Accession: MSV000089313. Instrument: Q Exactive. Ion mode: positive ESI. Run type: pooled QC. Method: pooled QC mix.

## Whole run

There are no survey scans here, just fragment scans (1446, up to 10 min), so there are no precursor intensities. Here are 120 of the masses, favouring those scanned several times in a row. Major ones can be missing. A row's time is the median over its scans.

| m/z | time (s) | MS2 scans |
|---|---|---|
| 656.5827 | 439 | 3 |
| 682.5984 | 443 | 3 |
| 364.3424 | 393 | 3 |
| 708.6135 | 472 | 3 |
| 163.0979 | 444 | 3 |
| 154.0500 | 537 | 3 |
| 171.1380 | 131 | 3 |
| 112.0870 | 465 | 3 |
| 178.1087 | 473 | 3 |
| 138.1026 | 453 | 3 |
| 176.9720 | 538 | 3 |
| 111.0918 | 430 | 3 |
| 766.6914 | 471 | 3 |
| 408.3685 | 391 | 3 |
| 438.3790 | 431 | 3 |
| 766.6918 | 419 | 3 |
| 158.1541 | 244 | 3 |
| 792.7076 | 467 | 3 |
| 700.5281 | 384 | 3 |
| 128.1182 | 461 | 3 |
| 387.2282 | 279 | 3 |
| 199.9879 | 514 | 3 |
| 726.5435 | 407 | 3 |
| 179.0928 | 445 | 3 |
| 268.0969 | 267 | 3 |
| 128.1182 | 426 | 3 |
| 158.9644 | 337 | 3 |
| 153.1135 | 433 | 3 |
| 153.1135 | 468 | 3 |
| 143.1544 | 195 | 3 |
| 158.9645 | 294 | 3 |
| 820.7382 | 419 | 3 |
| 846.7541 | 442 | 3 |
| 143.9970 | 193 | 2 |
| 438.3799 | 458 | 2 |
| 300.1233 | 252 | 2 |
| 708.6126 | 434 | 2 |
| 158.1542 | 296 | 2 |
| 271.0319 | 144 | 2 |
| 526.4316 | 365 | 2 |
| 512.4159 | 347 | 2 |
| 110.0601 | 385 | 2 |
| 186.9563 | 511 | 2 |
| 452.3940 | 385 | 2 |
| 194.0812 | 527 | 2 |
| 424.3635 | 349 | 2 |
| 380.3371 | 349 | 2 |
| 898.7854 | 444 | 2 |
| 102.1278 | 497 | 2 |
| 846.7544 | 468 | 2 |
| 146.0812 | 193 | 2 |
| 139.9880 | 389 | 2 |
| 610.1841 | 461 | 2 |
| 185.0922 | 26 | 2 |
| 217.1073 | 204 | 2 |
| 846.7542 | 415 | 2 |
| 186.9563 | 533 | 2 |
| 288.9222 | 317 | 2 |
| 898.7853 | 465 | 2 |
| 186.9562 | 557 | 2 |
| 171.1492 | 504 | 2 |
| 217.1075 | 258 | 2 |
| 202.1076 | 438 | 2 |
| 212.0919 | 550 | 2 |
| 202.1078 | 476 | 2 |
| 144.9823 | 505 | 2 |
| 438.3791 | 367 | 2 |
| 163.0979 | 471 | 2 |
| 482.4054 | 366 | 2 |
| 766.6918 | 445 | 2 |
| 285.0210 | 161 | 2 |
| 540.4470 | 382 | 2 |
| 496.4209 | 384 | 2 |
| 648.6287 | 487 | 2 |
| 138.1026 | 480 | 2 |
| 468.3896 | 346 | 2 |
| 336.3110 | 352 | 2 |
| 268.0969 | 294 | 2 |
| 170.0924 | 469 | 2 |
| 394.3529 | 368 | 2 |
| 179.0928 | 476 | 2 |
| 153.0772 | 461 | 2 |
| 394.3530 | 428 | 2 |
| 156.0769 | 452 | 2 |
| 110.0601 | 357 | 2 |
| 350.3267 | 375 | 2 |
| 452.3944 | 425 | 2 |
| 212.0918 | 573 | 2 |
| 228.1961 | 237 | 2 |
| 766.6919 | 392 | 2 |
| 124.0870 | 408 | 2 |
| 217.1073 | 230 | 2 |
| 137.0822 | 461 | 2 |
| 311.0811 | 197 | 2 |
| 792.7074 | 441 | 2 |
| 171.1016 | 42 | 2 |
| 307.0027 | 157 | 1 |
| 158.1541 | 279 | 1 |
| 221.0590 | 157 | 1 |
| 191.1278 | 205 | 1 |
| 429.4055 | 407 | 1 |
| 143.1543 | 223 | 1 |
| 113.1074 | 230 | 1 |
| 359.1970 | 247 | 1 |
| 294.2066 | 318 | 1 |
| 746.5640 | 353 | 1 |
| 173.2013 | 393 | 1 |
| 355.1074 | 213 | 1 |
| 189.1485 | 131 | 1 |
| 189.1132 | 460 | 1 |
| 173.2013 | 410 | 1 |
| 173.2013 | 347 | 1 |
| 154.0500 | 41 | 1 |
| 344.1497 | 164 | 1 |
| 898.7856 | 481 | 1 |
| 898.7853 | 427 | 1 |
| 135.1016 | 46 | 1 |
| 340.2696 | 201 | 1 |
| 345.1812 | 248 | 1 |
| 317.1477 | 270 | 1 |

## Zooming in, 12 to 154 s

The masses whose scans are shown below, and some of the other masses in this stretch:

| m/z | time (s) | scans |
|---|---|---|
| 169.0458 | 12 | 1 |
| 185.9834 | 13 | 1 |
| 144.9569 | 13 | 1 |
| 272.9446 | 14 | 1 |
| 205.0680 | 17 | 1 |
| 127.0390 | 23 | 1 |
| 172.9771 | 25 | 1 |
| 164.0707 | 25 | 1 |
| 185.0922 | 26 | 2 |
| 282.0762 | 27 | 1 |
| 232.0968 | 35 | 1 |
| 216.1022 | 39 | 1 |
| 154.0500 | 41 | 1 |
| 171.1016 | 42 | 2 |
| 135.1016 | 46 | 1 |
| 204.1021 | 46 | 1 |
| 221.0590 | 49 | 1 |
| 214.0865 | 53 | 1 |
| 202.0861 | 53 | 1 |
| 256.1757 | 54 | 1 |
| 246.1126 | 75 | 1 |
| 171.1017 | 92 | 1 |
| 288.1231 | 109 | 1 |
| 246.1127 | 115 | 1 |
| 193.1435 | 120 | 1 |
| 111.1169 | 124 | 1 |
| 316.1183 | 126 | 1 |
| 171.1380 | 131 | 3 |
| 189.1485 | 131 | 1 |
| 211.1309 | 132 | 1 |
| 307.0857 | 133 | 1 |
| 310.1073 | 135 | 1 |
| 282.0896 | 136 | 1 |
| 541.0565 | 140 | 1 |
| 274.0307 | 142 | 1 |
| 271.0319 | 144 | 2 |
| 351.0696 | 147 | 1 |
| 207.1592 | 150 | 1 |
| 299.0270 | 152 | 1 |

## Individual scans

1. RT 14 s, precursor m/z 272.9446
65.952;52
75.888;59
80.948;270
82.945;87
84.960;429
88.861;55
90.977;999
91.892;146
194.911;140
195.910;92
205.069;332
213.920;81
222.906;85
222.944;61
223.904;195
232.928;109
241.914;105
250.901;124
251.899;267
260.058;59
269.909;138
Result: Reads as inorganic or metal-containing ion.

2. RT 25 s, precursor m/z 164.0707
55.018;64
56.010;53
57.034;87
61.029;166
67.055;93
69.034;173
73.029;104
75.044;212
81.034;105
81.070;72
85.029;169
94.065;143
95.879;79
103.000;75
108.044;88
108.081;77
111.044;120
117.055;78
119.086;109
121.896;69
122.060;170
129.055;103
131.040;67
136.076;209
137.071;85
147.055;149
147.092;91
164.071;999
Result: Composition C9H10NO2+; not identified further.
Peak formulas, by exact mass: 55.018 C3H3O+; 57.034 C3H5O+; 61.029 C2H5O2+; 67.055 C5H7+ loss of C4H3NO2; 69.034 C4H5O+ loss of C5H5NO; 73.029 C3H5O2+ loss of C6H5N; 75.044 C3H7O2+ loss of C6H3N; 81.034 C5H5O+ loss of C4H5NO; 81.070 C6H9+ loss of C3HNO2; 85.029 C4H5O2+ loss of C5H5N; 94.065 C6H8N+ loss of C3H2O2; 108.044 C6H6NO+ loss of C3H4O; 108.081 C7H10N+ loss of C2O2; 111.044 C6H7O2+ loss of C3H3N; 122.060 C7H8NO+ loss of C2H2O; 136.076 C8H10NO+ loss of CO; 164.071 C9H10NO2+ (precursor)

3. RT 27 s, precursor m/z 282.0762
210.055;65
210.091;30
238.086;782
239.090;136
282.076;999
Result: Likely formula C16H11NO4 ([M+H]+, ion C16H12NO4+).
Peak formulas, by exact mass: 210.055 C13H8NO2+ loss of C3H4O2; 238.086 C15H12NO2+ loss of CO2; 282.076 C16H12NO4+ (precursor)

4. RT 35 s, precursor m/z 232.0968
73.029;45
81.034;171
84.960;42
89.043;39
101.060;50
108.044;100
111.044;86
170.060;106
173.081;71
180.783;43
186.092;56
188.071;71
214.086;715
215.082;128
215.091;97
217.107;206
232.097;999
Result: Composition C13H14NO3+; not identified further.
Peak formulas, by exact mass: 73.029 C3H5O2+; 81.034 C5H5O+; 101.060 C5H9O2+; 108.044 C6H6NO+; 111.044 C6H7O2+; 170.060 C11H8NO+ loss of C2H6O2; 186.092 C12H12NO+ loss of CH2O2; 188.071 C11H10NO2+ loss of C2H4O; 214.086 C13H12NO2+ loss of H2O; 232.097 C13H14NO3+ (precursor)

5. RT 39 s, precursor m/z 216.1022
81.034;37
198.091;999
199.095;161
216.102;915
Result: Likely formula C13H13NO2 ([M+H]+, ion C13H14NO2+).
Peak formulas, by exact mass: 198.091 C13H12NO+ loss of H2O; 216.102 C13H14NO2+ (precursor)

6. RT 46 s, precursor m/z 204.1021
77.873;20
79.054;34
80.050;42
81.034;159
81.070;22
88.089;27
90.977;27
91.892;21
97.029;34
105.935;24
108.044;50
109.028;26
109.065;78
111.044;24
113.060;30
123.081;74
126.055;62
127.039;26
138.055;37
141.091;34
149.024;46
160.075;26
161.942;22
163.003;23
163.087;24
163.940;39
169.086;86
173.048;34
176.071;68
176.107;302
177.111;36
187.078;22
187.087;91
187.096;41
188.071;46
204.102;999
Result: Composition C12H14NO2+; not identified further.
Peak formulas, by exact mass: 79.054 C6H7+; 80.050 C5H6N+; 81.034 C5H5O+; 81.070 C6H9+; 97.029 C5H5O2+; 108.044 C6H6NO+ loss of C6H8O; 109.028 C6H5O2+ loss of C6H9N; 109.065 C7H9O+ loss of C5H5NO; 111.044 C6H7O2+ loss of C6H7N; 113.060 C6H9O2+ loss of C6H5N; 123.081 C8H11O+ loss of C4H3NO; 126.055 C6H8NO2+ loss of C6H6; 138.055 C7H8NO2+ loss of C5H6; 160.075 C10H10NO+ loss of C2H4O; 176.071 C10H10NO2+ loss of C2H4; 176.107 C11H14NO+ loss of CO; 188.071 C11H10NO2+ loss of CH4; 204.102 C12H14NO2+ (precursor)

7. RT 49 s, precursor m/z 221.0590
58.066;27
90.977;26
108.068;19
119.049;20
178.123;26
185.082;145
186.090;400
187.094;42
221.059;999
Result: Likely formula C10H9ClN4 ([M+H]+, ion C10H10ClN4+).
Peak formulas, by exact mass: 185.082 C10H9N4+ loss of HCl; 186.090 C10H10N4+•; 221.059 C10H10ClN4+ (precursor)
Candidates for C10H9ClN4 [M+H]+, with the chance of each: 4-N-(5-chloropyrimidin-2-yl)benzene-1,4-diamine, Nc1ccc(Nc2ncc(Cl)cn2)cc1 (0.27); Nc1ccc(Nc2nccc(Cl)n2)cc1 (in silico) (0.12); 4-N-(6-chloropyridazin-3-yl)benzene-1,4-diamine, Nc1ccc(Nc2ccc(Cl)nn2)cc1 (0.03); not listed (0.58)

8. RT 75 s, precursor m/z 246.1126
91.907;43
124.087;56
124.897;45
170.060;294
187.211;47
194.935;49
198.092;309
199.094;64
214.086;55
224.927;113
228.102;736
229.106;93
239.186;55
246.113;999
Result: Composition C14H16NO3+; not identified further. This scan alone may not settle the call.
Peak formulas, by exact mass: 170.060 C11H8NO+ loss of C3H8O2; 198.092 C13H12NO+ loss of CH4O2; 214.086 C13H12NO2+ loss of CH4O; 228.102 C14H14NO2+ loss of H2O; 246.113 C14H16NO3+ (precursor)

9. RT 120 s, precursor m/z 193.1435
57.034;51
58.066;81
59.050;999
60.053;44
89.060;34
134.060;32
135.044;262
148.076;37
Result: Likely formula C9H20O4 ([M+H]+, ion C9H21O4+). Class: Organooxygen compounds.
Peak formulas, by exact mass: 57.034 C3H5O+; 59.050 C3H7O+
Candidates for C9H20O4 [M+H]+, with the chance of each: 2-[2-(2-hydroxypropoxy)propoxy]propan-1-ol, CC(O)COC(C)COC(C)CO (0.34); 3-[3-(3-hydroxypropoxy)propoxy]propan-1-ol, OCCCOCCCOCCCO (0.28); 1-[2-(2-hydroxypropoxy)propoxy]propan-2-ol, CC(O)COCC(C)OCC(C)O (0.05); not listed (0.33)

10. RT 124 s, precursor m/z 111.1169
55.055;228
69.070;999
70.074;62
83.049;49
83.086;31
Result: Composition C8H15+; not identified further.
Peak formulas, by exact mass: 55.055 C4H7+ loss of C4H8; 69.070 C5H9+ loss of C3H6

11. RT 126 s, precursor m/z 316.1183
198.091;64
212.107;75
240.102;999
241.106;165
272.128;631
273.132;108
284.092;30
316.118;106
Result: Ion formula probably C17H18NO5+.
Peak formulas, by exact mass: 198.091 C13H12NO+; 212.107 C14H14NO+; 240.102 C15H14NO2+ loss of C2H4O3; 272.128 C16H18NO3+ loss of CO2; 316.118 C17H18NO5+ (precursor)

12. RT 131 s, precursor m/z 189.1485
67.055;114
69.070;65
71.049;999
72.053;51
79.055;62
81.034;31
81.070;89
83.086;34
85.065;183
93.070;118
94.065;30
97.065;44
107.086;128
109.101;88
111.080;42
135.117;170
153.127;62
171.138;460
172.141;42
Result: Likely formula C10H20O3 ([M+H]+, ion C10H21O3+).
Peak formulas, by exact mass: 67.055 C5H7+; 69.070 C5H9+; 71.049 C4H7O+; 79.055 C6H7+; 81.070 C6H9+; 85.065 C5H9O+; 93.070 C7H9+; 97.065 C6H9O+; 107.086 C8H11+; 109.101 C8H13+; 111.080 C7H11O+; 135.117 C10H15+ loss of 3 H2O; 153.127 C10H17O+ loss of 2 H2O; 171.138 C10H19O2+ loss of H2O

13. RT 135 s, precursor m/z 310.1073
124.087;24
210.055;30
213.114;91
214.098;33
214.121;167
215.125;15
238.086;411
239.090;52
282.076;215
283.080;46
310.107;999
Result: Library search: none. No formula scored well. Neutral losses: C2H4 to 282.076. Small ions: 124.087 C6H10N3+.

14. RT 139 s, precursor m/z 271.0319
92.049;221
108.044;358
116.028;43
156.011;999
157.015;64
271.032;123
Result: [M+H]+, C9H10N4O2S2, N(c1nnc(C)s1)S(=O)(=O)c1ccc(N)cc1, sulfamethizole [level 2] A positional isomer or stereoisomer could give the same spectrum.
Peak formulas, by exact mass: 92.049 C6H6N+ (*c1ccc(N)cc1); 108.044 C6H6NO+; 116.028 C3H6N3S+; 156.011 C6H6NO2S+ (*S(=O)(=O)c1ccc(N)cc1); 271.032 C9H11N4O2S2+ (precursor)

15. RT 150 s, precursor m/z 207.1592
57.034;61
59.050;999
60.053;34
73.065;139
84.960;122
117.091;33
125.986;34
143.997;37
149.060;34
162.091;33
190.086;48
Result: Likely formula C10H22O4 ([M+H]+, ion C10H23O4+). Class: Organooxygen compounds.
Peak formulas, by exact mass: 57.034 C3H5O+; 59.050 C3H7O+; 73.065 C4H9O+

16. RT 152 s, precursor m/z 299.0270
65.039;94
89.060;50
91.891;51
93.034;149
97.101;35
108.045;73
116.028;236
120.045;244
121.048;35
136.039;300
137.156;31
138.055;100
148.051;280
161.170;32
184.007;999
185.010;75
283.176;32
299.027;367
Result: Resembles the [M+H]+ spectrum of sulfamethizole (Cc1nnc(NS(=O)(=O)c2ccc(N)cc2)s1, m/z 271.0318); the precursor differs by +CO. So [M+H]+ of C10H10N4O3S2. The scaffold is a hypothesis.
Peak formulas, by exact mass: 65.039 C5H5+; 93.034 C6H5O+; 108.045 C6H6NO+; 116.028 C3H6N3S+; 120.045 C7H6NO+; 136.039 C7H6NO2+; 138.055 C7H8NO2+; 148.051 C7H6N3O+; 184.007 C7H6NO3S+; 299.027 C10H11N4O3S2+ (precursor)

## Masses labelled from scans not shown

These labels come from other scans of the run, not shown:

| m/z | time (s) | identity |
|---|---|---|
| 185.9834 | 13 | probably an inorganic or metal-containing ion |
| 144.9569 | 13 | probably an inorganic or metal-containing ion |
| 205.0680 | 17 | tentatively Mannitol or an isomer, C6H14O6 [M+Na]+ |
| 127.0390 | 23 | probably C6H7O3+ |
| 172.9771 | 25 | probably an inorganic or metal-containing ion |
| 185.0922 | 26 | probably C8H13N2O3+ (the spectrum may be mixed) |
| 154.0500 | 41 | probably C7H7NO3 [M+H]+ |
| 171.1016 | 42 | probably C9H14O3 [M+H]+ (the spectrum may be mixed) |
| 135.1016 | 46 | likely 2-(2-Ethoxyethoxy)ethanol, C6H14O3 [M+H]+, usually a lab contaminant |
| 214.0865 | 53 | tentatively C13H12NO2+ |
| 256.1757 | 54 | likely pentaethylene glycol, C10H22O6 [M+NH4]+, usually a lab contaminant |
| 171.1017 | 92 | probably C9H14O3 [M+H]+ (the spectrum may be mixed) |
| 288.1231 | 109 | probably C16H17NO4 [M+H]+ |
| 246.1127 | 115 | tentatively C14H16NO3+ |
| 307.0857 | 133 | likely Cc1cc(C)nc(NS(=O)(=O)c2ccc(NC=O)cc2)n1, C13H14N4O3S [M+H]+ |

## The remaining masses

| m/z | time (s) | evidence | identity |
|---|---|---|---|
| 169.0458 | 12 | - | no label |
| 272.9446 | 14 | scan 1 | probably an inorganic or metal-containing ion |
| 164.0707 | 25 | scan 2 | C9H10NO2+ |
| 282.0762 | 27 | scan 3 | probably C16H11NO4 [M+H]+ |
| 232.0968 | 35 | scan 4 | C13H14NO3+ |
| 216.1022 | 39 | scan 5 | probably C13H13NO2 [M+H]+ |
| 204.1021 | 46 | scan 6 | C12H14NO2+ |
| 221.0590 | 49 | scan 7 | probably C10H9ClN4 [M+H]+ |
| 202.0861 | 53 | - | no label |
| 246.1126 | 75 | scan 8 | probably C14H16NO3+ |
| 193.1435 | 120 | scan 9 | probably C9H20O4 [M+H]+ |
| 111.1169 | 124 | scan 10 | C8H15+ |
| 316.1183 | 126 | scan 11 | tentatively C17H18NO5+ |
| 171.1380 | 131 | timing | probably [M+H-H2O]+ of the molecule that gives 189.1485 (C10H20O3) |
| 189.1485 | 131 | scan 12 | probably C10H20O3 [M+H]+ |
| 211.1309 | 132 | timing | probably [M+Na]+ of the molecule that gives 189.1485 (C10H20O3) |
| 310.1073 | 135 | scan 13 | no label |
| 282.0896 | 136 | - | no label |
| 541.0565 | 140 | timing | probably [2M+H]+ of the molecule that gives 271.0319 (putatively sulfamethizole), often an added standard |
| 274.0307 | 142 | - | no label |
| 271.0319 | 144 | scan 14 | putatively sulfamethizole, C9H10N4O2S2 [M+H]+, often an added standard |
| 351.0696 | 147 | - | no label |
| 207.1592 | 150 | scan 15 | probably C10H22O4 [M+H]+ |
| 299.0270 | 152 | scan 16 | probably C10H10N4O3S2 [M+H]+ |

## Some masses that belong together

- At 131 s, 3 masses probably come from one molecule, C10H20O3: 189.1485 [M+H]+, 211.1309 [M+Na]+ and 171.1380 [M+H-H2O]+.
- At 144 s, 2 masses probably come from one molecule, putatively sulfamethizole (C9H10N4O2S2), often an added standard: 271.0319 [M+H]+ and 541.0565 [2M+H]+.